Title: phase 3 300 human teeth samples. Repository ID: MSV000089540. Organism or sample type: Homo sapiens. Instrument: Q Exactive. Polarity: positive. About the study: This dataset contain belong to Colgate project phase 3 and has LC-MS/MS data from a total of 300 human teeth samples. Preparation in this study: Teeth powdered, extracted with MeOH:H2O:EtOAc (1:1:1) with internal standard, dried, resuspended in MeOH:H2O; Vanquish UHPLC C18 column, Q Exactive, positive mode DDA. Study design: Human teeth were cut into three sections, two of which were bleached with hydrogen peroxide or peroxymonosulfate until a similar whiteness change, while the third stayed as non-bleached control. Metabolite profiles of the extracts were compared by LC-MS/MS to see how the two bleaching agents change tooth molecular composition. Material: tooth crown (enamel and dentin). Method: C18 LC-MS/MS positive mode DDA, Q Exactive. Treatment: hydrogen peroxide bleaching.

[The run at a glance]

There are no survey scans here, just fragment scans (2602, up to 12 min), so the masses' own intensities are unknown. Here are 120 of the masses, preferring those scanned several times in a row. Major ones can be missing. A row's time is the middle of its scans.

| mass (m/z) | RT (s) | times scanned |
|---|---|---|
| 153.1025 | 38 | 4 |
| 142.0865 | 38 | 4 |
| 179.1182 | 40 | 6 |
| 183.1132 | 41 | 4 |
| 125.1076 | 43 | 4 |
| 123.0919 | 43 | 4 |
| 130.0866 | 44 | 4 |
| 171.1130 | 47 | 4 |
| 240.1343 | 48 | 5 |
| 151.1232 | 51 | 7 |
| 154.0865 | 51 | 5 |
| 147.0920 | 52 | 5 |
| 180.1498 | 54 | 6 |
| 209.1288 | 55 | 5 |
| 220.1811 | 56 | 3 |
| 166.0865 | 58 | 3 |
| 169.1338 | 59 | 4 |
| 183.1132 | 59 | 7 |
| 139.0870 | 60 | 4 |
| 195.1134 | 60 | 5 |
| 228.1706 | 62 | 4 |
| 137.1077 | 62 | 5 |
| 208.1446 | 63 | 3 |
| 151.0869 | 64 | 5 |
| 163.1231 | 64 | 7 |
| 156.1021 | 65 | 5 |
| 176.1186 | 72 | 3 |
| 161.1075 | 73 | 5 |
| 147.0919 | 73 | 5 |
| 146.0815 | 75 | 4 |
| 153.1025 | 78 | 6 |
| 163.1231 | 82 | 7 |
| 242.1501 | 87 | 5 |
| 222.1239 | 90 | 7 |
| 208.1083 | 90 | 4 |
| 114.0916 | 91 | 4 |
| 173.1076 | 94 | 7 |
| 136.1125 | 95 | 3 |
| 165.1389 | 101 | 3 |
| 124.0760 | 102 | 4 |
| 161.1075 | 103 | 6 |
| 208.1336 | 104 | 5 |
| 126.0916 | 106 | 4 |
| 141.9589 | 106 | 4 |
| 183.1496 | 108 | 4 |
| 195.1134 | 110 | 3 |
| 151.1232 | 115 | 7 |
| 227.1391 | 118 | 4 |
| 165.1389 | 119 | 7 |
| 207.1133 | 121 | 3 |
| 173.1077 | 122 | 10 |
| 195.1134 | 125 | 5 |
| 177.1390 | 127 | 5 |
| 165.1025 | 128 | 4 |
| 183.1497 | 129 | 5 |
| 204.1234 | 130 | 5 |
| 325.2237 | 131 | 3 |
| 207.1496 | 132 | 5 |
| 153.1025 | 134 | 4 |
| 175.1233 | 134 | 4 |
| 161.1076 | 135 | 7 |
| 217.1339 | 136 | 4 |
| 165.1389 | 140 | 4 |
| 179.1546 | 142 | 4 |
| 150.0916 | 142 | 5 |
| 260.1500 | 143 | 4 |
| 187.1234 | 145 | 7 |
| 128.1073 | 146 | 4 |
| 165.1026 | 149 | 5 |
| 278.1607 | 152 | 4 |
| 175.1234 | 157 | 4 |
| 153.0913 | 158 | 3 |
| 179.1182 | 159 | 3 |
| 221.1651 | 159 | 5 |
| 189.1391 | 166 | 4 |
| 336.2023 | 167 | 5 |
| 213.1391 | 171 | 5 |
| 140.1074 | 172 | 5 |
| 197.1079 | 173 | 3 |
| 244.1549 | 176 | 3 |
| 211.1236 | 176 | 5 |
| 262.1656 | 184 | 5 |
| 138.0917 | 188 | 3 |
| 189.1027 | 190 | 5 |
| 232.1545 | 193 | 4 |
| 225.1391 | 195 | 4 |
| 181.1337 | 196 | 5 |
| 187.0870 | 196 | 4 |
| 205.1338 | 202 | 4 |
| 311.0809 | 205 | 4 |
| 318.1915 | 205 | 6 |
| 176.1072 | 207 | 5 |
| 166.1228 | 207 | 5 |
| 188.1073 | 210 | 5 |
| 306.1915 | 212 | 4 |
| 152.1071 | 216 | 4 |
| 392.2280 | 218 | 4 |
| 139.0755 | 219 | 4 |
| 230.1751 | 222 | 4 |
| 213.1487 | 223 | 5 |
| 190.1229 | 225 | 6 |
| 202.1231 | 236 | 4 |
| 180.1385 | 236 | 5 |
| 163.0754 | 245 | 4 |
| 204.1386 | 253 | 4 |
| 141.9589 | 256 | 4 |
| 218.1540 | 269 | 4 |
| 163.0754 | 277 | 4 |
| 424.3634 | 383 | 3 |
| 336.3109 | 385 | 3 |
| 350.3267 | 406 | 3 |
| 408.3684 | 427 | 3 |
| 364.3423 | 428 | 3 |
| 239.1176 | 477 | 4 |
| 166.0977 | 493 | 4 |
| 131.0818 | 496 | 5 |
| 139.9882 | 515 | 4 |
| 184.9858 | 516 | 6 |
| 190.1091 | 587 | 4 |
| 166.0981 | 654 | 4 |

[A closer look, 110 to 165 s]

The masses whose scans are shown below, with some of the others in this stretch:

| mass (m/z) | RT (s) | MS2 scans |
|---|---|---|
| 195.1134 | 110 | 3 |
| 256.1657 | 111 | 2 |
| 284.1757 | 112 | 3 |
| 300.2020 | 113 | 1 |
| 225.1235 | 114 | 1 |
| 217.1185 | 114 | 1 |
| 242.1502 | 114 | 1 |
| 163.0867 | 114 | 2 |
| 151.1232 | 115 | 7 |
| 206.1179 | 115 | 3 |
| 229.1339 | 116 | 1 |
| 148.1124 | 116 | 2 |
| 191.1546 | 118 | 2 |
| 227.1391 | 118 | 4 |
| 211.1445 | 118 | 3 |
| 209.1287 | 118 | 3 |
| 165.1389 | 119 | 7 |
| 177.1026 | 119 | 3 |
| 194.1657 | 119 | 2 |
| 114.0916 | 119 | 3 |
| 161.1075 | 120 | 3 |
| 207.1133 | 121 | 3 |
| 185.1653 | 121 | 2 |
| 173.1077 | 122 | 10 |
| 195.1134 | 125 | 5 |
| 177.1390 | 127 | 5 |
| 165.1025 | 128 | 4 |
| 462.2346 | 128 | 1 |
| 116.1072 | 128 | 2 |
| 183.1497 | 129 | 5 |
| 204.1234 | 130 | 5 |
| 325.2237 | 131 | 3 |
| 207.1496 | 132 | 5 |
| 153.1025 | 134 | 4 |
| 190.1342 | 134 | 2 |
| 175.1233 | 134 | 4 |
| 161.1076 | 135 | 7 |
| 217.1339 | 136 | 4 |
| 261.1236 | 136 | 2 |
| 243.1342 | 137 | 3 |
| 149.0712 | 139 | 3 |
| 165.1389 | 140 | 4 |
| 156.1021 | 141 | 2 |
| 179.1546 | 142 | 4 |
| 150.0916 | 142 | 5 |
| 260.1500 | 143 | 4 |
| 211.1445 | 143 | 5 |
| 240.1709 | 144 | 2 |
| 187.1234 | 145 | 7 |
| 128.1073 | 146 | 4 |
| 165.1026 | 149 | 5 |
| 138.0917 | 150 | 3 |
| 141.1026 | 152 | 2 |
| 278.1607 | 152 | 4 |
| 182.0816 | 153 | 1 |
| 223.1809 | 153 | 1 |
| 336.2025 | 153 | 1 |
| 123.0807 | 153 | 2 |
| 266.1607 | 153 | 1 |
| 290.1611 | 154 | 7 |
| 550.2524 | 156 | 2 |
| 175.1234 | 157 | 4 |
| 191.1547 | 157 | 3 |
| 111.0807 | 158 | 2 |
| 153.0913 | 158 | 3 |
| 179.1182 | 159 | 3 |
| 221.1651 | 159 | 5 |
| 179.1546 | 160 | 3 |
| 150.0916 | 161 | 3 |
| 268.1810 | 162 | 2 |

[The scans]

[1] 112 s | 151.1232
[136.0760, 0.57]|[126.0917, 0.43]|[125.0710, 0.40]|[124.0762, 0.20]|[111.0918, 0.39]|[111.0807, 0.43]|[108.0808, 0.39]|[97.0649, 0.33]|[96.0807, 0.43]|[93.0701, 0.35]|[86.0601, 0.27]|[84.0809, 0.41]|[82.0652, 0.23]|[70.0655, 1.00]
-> Tentative composition C9H15N2+.
Annotated peaks: 70.0655 = C4H8N+; 82.0652 = C5H8N+; 84.0809 = C5H10N+; 93.0701 = C7H9+; 96.0807 = C6H10N+; 108.0808 = C7H10N+; 111.0918 = C6H11N2+

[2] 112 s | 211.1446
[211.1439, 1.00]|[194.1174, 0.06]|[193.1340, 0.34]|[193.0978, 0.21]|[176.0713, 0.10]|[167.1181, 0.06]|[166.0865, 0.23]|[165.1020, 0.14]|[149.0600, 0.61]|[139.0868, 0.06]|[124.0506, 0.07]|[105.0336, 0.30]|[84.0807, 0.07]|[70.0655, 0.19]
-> Ion formula C11H19N2O2+; adduct and structure open.
Ranked candidates for C11H18N2O2 [M+H]+: Cyclo(proline-leucine), CC(C)CC1NC(=O)C2CCCN2C1=O 0.12; not listed 0.88
Annotated peaks: 70.0655 = C4H8N+; 84.0807 = C5H10N+; 105.0336 = C7H5O+; 139.0868 = C7H11N2O+; 165.1020 = C9H13N2O+; 166.0865 = C9H12NO2+; 167.1181 = C9H15N2O+; 193.1340 = C11H17N2O+; 194.1174 = C11H16NO2+; 211.1439 = precursor

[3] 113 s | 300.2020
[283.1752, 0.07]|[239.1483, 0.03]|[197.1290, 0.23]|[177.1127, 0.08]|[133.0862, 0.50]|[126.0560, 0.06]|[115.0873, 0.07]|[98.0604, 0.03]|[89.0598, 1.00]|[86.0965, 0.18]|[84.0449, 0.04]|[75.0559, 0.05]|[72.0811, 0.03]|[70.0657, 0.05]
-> [M+NH4]+ of C12H26O7, probably Hexaethylene glycol, OCCOCCOCCOCCOCCOCCO.
Ranked candidates for C12H26O7 [M+NH4]+: Hexaethylene glycol, OCCOCCOCCOCCOCCOCCO 0.71; not listed 0.29
Annotated peaks: 89.0598 = C4H9O2+; 133.0862 = C6H13O3+; 283.1752 = C12H27O7+

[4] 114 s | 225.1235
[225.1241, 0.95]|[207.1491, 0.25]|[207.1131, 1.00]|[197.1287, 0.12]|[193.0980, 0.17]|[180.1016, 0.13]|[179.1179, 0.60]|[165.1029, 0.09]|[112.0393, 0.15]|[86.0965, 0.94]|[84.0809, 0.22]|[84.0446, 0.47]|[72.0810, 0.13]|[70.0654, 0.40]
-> Ion formula C11H17N2O3+; adduct and structure open.
Annotated peaks: 70.0654 = C4H8N+; 72.0810 = C4H10N+; 84.0446 = C4H6NO+; 84.0809 = C5H10N+; 86.0965 = C5H12N+; 112.0393 = C5H6NO2+; 165.1029 = C9H13N2O+; 179.1179 = C10H15N2O+; 180.1016 = C10H14NO2+; 193.0980 = C10H13N2O2+; 197.1287 = C10H17N2O2+; 207.1131 = C11H15N2O2+; 225.1241 = precursor

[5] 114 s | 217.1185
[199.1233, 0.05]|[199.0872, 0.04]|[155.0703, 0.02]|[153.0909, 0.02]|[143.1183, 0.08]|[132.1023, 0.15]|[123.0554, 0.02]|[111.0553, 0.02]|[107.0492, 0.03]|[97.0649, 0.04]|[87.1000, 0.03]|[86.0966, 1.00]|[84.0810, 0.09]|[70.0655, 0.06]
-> Likely formula C9H16N2O4 ([M+H]+, ion C9H17N2O4+). Class: Carboxylic acids and derivatives.
Ranked candidates for C9H16N2O4 [M+H]+: 2-[(2-formamidoacetyl)amino]-4-methylpentanoic acid, CC(C)CC(NC(=O)CNC=O)C(=O)O 0.18; not listed 0.82
Annotated peaks: 70.0655 = C4H8N+; 84.0810 = C5H10N+; 86.0966 = C5H12N+; 97.0649 = C6H9O+; 132.1023 = C6H14NO2+; 143.1183 = C7H15N2O+

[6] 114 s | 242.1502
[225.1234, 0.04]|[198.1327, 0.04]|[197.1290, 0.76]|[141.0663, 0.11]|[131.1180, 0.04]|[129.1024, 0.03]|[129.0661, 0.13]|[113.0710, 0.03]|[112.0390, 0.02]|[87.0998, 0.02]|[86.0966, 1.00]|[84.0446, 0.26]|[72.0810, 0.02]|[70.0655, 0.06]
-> [M+H]+ of C11H19N3O3; a weak lead is CC(C)CC1NC(=O)C(CCC(N)=O)NC1=O or something close to it.
Annotated peaks: 70.0655 = C4H8N+; 84.0446 = C4H6NO+; 86.0966 = C5H12N+; 129.0661 = C5H9N2O2+; 141.0663 = C6H9N2O2+; 197.1290 = C10H17N2O2+; 225.1234 = C11H17N2O3+

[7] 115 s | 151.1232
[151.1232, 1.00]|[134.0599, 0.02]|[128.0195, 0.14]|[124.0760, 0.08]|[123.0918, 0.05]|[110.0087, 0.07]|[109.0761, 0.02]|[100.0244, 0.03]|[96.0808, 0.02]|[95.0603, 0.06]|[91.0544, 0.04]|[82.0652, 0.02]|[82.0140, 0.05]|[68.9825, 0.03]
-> Tentative composition C9H15N2+. This scan alone may not settle the call.

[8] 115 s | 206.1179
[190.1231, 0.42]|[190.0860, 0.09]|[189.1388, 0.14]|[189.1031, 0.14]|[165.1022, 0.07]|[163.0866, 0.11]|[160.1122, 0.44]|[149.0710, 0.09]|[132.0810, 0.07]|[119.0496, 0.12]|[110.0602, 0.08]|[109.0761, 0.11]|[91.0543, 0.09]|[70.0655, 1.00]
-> Likely formula C12H15NO2 ([M+H]+, ion C12H16NO2+).
Annotated peaks: 70.0655 = C4H8N+; 91.0543 = C7H7+; 110.0602 = C6H8NO+; 119.0496 = C8H7O+; 132.0810 = C9H10N+; 160.1122 = C11H14N+; 190.0860 = C11H12NO2+

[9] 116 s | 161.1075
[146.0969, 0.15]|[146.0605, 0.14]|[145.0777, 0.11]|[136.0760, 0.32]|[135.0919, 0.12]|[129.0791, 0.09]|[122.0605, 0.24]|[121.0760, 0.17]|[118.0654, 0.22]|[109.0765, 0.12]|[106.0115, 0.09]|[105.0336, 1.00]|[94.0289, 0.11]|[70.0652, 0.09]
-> Tentative composition C10H13N2+. This scan alone may not settle the call. Some main peaks are unassigned, so the spectrum may be mixed.

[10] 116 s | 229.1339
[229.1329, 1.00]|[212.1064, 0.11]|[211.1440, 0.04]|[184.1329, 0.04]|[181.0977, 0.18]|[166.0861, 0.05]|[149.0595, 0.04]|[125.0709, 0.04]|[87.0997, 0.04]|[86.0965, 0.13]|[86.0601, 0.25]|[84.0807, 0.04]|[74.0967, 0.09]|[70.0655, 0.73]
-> Ion formula C14H17N2O+; adduct and structure open.
Annotated peaks: 70.0655 = C4H8N+; 74.0967 = C4H12N+; 84.0807 = C5H10N+; 86.0601 = C4H8NO+; 86.0965 = C5H12N+; 125.0709 = C6H9N2O+; 229.1329 = precursor

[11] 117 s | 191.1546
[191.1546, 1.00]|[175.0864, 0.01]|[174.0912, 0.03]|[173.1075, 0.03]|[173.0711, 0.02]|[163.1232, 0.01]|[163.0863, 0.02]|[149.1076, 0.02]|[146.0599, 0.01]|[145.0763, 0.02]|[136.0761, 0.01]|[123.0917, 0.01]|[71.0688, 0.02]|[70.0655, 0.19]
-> Likely formula C12H18N2 ([M+H]+, ion C12H19N2+).
Annotated peaks: 70.0655 = C4H8N+; 123.0917 = C7H11N2+; 149.1076 = C9H13N2+; 163.1232 = C10H15N2+; 191.1546 = precursor

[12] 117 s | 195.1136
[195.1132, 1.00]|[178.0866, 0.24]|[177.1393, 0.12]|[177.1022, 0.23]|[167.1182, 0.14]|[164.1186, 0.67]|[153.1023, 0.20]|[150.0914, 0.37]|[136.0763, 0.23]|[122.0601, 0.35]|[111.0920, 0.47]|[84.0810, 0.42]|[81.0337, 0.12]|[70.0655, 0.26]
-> Tentative composition C10H15N2O2+.
Annotated peaks: 70.0655 = C4H8N+; 81.0337 = C5H5O+; 84.0810 = C5H10N+; 111.0920 = C6H11N2+; 122.0601 = C7H8NO+; 136.0763 = C8H10NO+; 150.0914 = C9H12NO+; 153.1023 = C8H13N2O+; 167.1182 = C9H15N2O+; 177.1022 = C10H13N2O+; 178.0866 = C10H12NO2+; 195.1132 = precursor

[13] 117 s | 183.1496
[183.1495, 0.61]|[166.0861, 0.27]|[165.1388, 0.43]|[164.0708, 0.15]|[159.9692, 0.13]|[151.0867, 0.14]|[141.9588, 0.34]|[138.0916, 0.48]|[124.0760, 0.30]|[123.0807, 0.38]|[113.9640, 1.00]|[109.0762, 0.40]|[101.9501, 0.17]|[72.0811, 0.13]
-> Tentative composition C10H19N2O+. This scan alone may not settle the call.

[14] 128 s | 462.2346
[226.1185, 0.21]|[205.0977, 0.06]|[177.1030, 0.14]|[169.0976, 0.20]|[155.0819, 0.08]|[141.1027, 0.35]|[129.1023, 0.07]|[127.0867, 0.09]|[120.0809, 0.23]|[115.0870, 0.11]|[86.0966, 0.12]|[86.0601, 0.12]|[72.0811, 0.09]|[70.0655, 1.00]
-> Likely formula C22H31N5O6 ([M+H]+, ion C22H32N5O6+).
Ranked candidates for C22H31N5O6 [M+H]+: CC(NC(=O)C(Cc1ccccc1)NC(=O)CNC(=O)C(C)NC(=O)C1CCCN1)C(=O)O (in silico) 0.21; not listed 0.79
Annotated peaks: 70.0655 = C4H8N+; 72.0811 = C4H10N+; 86.0601 = C4H8NO+; 86.0966 = C5H12N+; 115.0870 = C5H11N2O+; 120.0809 = C8H10N+; 127.0867 = C6H11N2O+; 129.1023 = C6H13N2O+; 141.1027 = C7H13N2O+; 155.0819 = C7H11N2O2+; 169.0976 = C8H13N2O2+; 177.1030 = C10H13N2O+; 205.0977 = C11H13N2O2+; 226.1185 = C10H16N3O3+

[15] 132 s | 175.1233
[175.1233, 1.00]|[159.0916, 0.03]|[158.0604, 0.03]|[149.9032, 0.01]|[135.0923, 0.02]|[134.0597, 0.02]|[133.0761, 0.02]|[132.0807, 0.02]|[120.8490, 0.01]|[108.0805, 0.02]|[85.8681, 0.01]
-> Likely formula C11H14N2 ([M+H]+, ion C11H15N2+).
Ranked candidates for C11H14N2 [M+H]+: C=C(C)C1Cc2ncnc(C)c2C1 0.16; C=CC1=C(C)C2=CC(C)(C)N2N=C1 0.06; not listed 0.78
Annotated peaks: 108.0805 = C7H10N+; 132.0807 = C9H10N+; 133.0761 = C8H9N2+; 135.0923 = C8H11N2+; 159.0916 = C10H11N2+; 175.1233 = precursor

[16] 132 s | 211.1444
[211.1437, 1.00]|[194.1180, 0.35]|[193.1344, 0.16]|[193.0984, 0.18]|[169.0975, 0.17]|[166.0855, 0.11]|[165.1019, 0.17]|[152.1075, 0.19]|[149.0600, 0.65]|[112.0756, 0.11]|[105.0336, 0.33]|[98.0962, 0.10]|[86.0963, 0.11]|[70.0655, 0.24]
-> Likely formula C11H18N2O2 ([M+H]+, ion C11H19N2O2+).
Annotated peaks: 70.0655 = C4H8N+; 86.0963 = C5H12N+; 98.0962 = C6H12N+; 105.0336 = C7H5O+; 112.0756 = C6H10NO+; 152.1075 = C9H14NO+; 165.1019 = C9H13N2O+; 169.0975 = C8H13N2O2+; 193.1344 = C11H17N2O+; 194.1180 = C11H16NO2+; 211.1437 = precursor

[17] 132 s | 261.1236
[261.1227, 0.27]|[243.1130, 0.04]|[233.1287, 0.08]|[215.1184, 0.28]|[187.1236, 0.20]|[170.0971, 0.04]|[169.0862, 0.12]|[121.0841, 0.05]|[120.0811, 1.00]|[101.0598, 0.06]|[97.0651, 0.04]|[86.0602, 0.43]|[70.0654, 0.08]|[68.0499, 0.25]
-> [M+H]+ of C14H16N2O3; probably cyclo(-L-Phe-D-6-Hyp), O=C1C(Cc2ccccc2)N=C(O)C2(O)CCCN12 or a near isomer.
Ranked candidates for C14H16N2O3 [M+H]+: cyclo(-L-Phe-D-6-Hyp), O=C1C(Cc2ccccc2)N=C(O)C2(O)CCCN12 0.15; cyclo(Phe-4-Hyp), O=C1C(Cc2ccccc2)N=C(O)C2CC(O)CN12 0.15; 3S-hydroxylcyclo(S-Pro-S-Phe), O=C1NC(Cc2ccccc2)C(=O)N2C(O)CCC12 0.08; not listed 0.62
Annotated peaks: 68.0499 = C4H6N+; 70.0654 = C4H8N+; 86.0602 = C4H8NO+; 97.0651 = C6H9O+; 101.0598 = C5H9O2+; 120.0811 = C8H10N+; 169.0862 = C9H13O3+; 187.1236 = C12H15N2+; 215.1184 = C13H15N2O+; 233.1287 = C13H17N2O2+; 243.1130 = C14H15N2O2+; 261.1227 = precursor

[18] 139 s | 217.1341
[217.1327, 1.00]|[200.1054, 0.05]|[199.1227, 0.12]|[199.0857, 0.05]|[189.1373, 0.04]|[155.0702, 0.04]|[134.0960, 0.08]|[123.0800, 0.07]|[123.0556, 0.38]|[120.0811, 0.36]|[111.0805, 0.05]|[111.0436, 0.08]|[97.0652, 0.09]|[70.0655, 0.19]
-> Likely formula C13H16N2O ([M+H]+, ion C13H17N2O+).
Annotated peaks: 70.0655 = C4H8N+; 97.0652 = C6H9O+; 111.0805 = C7H11O+; 120.0811 = C8H10N+; 123.0556 = C6H7N2O+; 123.0800 = C8H11O+; 134.0960 = C9H12N+; 199.1227 = C13H15N2+; 217.1327 = precursor

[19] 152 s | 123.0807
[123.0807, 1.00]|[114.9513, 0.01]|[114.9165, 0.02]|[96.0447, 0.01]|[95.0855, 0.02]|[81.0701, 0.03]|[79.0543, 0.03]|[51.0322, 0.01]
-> Ion formula C8H11O+; adduct and structure open.
Annotated peaks: 79.0543 = C6H7+; 81.0701 = C6H9+; 95.0855 = C7H11+; 123.0807 = precursor

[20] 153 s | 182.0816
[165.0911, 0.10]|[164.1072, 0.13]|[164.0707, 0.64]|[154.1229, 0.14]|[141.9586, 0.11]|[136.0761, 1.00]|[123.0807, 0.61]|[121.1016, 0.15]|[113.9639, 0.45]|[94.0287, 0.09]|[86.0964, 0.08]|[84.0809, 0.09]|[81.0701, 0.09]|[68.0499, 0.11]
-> Likely formula C9H11NO3 ([M+H]+, ion C9H12NO3+).
Annotated peaks: 68.0499 = C4H6N+; 81.0701 = C6H9+; 84.0809 = C5H10N+; 94.0287 = C5H4NO+; 123.0807 = C8H11O+; 136.0761 = C8H10NO+; 164.0707 = C9H10NO2+

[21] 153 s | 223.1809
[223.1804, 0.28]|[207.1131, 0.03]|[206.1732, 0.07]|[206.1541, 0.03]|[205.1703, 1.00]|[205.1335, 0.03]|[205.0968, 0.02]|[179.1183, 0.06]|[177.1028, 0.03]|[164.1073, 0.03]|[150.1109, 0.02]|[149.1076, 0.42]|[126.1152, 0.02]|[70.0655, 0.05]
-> Likely formula C13H22N2O ([M+H]+, ion C13H23N2O+).
Annotated peaks: 70.0655 = C4H8N+; 149.1076 = C9H13N2+; 179.1183 = C10H15N2O+; 205.1703 = C13H21N2+; 223.1804 = precursor

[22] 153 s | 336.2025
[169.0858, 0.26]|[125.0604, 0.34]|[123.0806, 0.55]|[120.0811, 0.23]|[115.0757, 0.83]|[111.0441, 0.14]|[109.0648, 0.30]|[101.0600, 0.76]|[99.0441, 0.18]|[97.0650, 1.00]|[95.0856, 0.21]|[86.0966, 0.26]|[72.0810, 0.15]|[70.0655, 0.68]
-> Ion formula C15H30NO7+; adduct and structure open.
Annotated peaks: 95.0856 = C7H11+; 97.0650 = C6H9O+; 99.0441 = C5H7O2+; 101.0600 = C5H9O2+; 109.0648 = C7H9O+; 111.0441 = C6H7O2+; 115.0757 = C6H11O2+; 123.0806 = C8H11O+; 125.0604 = C7H9O2+; 169.0858 = C9H13O3+

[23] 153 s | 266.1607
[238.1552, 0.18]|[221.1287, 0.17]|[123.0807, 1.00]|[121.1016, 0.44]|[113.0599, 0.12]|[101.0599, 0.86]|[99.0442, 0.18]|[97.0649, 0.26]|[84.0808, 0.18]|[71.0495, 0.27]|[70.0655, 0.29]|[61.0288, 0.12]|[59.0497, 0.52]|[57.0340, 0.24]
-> Ion formula C11H24NO6+; adduct and structure open.
Annotated peaks: 57.0340 = C3H5O+; 59.0497 = C3H7O+; 61.0288 = C2H5O2+; 71.0495 = C4H7O+; 97.0649 = C6H9O+; 99.0442 = C5H7O2+; 101.0599 = C5H9O2+; 113.0599 = C6H9O2+; 121.1016 = C9H13+; 123.0807 = C8H11O+

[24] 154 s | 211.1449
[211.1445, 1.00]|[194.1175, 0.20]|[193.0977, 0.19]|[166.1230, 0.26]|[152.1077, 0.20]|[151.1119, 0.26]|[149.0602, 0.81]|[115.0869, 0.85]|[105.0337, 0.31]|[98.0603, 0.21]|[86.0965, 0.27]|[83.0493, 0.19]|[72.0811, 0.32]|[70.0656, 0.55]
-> Tentative composition C11H19N2O2+.
Annotated peaks: 70.0656 = C4H8N+; 72.0811 = C4H10N+; 83.0493 = C5H7O+; 86.0965 = C5H12N+; 98.0603 = C5H8NO+; 105.0337 = C7H5O+; 115.0869 = C5H11N2O+; 151.1119 = C10H15O+; 152.1077 = C9H14NO+; 166.1230 = C10H16NO+; 194.1175 = C11H16NO2+; 211.1445 = precursor

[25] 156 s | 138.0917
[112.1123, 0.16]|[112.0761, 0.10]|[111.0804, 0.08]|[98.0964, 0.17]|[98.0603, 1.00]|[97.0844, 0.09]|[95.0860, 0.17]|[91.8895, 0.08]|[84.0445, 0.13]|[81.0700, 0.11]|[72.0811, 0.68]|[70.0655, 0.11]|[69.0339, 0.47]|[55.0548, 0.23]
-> Ion formula C8H12NO+; adduct and structure open.
Annotated peaks: 55.0548 = C4H7+; 69.0339 = C4H5O+; 70.0655 = C4H8N+; 72.0811 = C4H10N+; 81.0700 = C6H9+; 84.0445 = C4H6NO+; 95.0860 = C7H11+; 98.0603 = C5H8NO+; 111.0804 = C7H11O+; 112.0761 = C6H10NO+

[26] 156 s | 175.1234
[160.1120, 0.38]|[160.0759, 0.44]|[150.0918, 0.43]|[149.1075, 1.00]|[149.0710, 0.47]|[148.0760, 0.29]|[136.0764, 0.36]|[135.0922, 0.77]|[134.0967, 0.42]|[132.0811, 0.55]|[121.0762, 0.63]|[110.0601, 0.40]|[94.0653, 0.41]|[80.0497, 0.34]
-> Ion formula C11H15N2+; adduct and structure open.
Annotated peaks: 80.0497 = C5H6N+; 94.0653 = C6H8N+; 121.0762 = C7H9N2+; 132.0811 = C9H10N+; 134.0967 = C9H12N+; 135.0922 = C8H11N2+; 149.1075 = C9H13N2+

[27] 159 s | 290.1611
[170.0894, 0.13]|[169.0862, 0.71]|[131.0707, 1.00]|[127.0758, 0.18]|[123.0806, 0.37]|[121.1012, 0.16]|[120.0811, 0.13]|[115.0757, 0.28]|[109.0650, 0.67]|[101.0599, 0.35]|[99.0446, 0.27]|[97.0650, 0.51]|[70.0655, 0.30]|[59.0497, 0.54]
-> Ion formula C13H24NO6+; adduct and structure open.
Annotated peaks: 59.0497 = C3H7O+; 97.0650 = C6H9O+; 99.0446 = C5H7O2+; 101.0599 = C5H9O2+; 109.0650 = C7H9O+; 115.0757 = C6H11O2+; 121.1012 = C9H13+; 123.0806 = C8H11O+; 127.0758 = C7H11O2+; 131.0707 = C6H11O3+; 169.0862 = C9H13O3+

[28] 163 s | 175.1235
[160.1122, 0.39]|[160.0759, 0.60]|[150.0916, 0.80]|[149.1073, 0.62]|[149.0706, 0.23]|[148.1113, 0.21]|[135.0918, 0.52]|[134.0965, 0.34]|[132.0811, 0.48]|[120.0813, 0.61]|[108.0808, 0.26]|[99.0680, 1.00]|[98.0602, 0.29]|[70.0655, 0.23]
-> Tentative composition C11H15N2+. This scan alone may not settle the call.

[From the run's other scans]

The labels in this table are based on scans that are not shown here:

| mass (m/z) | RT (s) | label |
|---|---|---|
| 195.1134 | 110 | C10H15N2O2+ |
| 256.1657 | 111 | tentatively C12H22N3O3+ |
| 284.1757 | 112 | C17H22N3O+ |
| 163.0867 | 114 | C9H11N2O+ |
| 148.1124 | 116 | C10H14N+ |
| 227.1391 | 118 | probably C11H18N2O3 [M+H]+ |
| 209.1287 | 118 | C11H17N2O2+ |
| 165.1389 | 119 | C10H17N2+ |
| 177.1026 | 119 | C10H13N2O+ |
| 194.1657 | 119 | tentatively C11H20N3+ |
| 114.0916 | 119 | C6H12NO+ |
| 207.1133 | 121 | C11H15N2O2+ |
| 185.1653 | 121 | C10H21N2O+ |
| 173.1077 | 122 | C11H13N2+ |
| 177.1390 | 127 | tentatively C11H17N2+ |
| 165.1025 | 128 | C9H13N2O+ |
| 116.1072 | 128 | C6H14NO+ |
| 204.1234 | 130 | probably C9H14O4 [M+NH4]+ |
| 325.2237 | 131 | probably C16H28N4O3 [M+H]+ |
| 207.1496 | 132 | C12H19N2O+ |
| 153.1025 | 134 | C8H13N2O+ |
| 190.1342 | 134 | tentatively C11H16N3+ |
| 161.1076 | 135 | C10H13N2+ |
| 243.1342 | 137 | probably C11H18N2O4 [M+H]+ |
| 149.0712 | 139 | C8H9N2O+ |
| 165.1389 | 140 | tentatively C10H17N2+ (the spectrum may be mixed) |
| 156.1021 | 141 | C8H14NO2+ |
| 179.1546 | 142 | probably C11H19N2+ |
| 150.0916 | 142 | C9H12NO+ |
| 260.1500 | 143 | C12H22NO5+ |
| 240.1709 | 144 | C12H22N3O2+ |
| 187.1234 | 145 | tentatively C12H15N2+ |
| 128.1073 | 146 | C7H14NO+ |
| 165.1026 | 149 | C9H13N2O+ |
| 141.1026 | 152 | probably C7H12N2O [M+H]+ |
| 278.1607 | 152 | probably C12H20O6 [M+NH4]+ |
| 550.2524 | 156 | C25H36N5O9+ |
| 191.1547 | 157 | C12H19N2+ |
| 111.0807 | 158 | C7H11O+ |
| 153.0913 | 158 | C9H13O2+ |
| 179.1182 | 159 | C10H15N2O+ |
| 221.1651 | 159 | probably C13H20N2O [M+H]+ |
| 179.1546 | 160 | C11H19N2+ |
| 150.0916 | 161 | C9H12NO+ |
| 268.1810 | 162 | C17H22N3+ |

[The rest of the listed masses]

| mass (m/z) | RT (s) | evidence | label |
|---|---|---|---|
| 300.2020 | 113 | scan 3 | likely Hexaethylene glycol, C12H26O7 [M+NH4]+, usually a lab contaminant |
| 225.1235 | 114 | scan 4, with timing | probably [M+H-NH3]+ of the molecule that gives 242.1502 (tentatively CC(C)CC1NC(=O)C(CCC(N)=O)NC1=O or an isomer) |
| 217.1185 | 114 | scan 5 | probably C9H16N2O4 [M+H]+ |
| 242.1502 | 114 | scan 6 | tentatively CC(C)CC1NC(=O)C(CCC(N)=O)NC1=O or an isomer, C11H19N3O3 [M+H]+ |
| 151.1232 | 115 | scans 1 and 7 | tentatively C9H15N2+ |
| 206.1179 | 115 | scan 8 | probably C12H15NO2 [M+H]+ |
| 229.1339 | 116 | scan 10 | C14H17N2O+ |
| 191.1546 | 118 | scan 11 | probably C12H18N2 [M+H]+ |
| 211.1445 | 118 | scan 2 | C11H19N2O2+ |
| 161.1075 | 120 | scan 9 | tentatively C10H13N2+ (the spectrum may be mixed) |
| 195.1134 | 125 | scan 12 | tentatively C10H15N2O2+ |
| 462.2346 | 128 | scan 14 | probably C22H31N5O6 [M+H]+ |
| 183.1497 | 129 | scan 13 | tentatively C10H19N2O+ |
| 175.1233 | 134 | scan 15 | probably C11H14N2 [M+H]+ |
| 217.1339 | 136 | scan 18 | probably C13H16N2O [M+H]+ |
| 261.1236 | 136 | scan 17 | likely cyclo(-L-Phe-D-6-Hyp) or an isomer, C14H16N2O3 [M+H]+ |
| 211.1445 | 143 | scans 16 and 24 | probably C11H18N2O2 [M+H]+ |
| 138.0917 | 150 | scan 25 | C8H12NO+ |
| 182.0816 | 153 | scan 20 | probably C9H11NO3 [M+H]+ |
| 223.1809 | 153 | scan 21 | probably C13H22N2O [M+H]+ |
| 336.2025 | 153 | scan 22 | C15H30NO7+ |
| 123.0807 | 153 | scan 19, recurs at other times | C8H11O+ (perhaps background, or a peak's tail) |
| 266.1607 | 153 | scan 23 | C11H24NO6+ |
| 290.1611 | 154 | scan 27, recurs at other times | C13H24NO6+ (perhaps background, or a peak's tail) |
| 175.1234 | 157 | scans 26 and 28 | C11H15N2+ |

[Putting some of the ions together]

- At 114 s, 2 masses probably come from one molecule, tentatively CC(C)CC1NC(=O)C(CCC(N)=O)NC1=O or an isomer (C11H19N3O3): 242.1502 [M+H]+ and 225.1235 [M+H-NH3]+.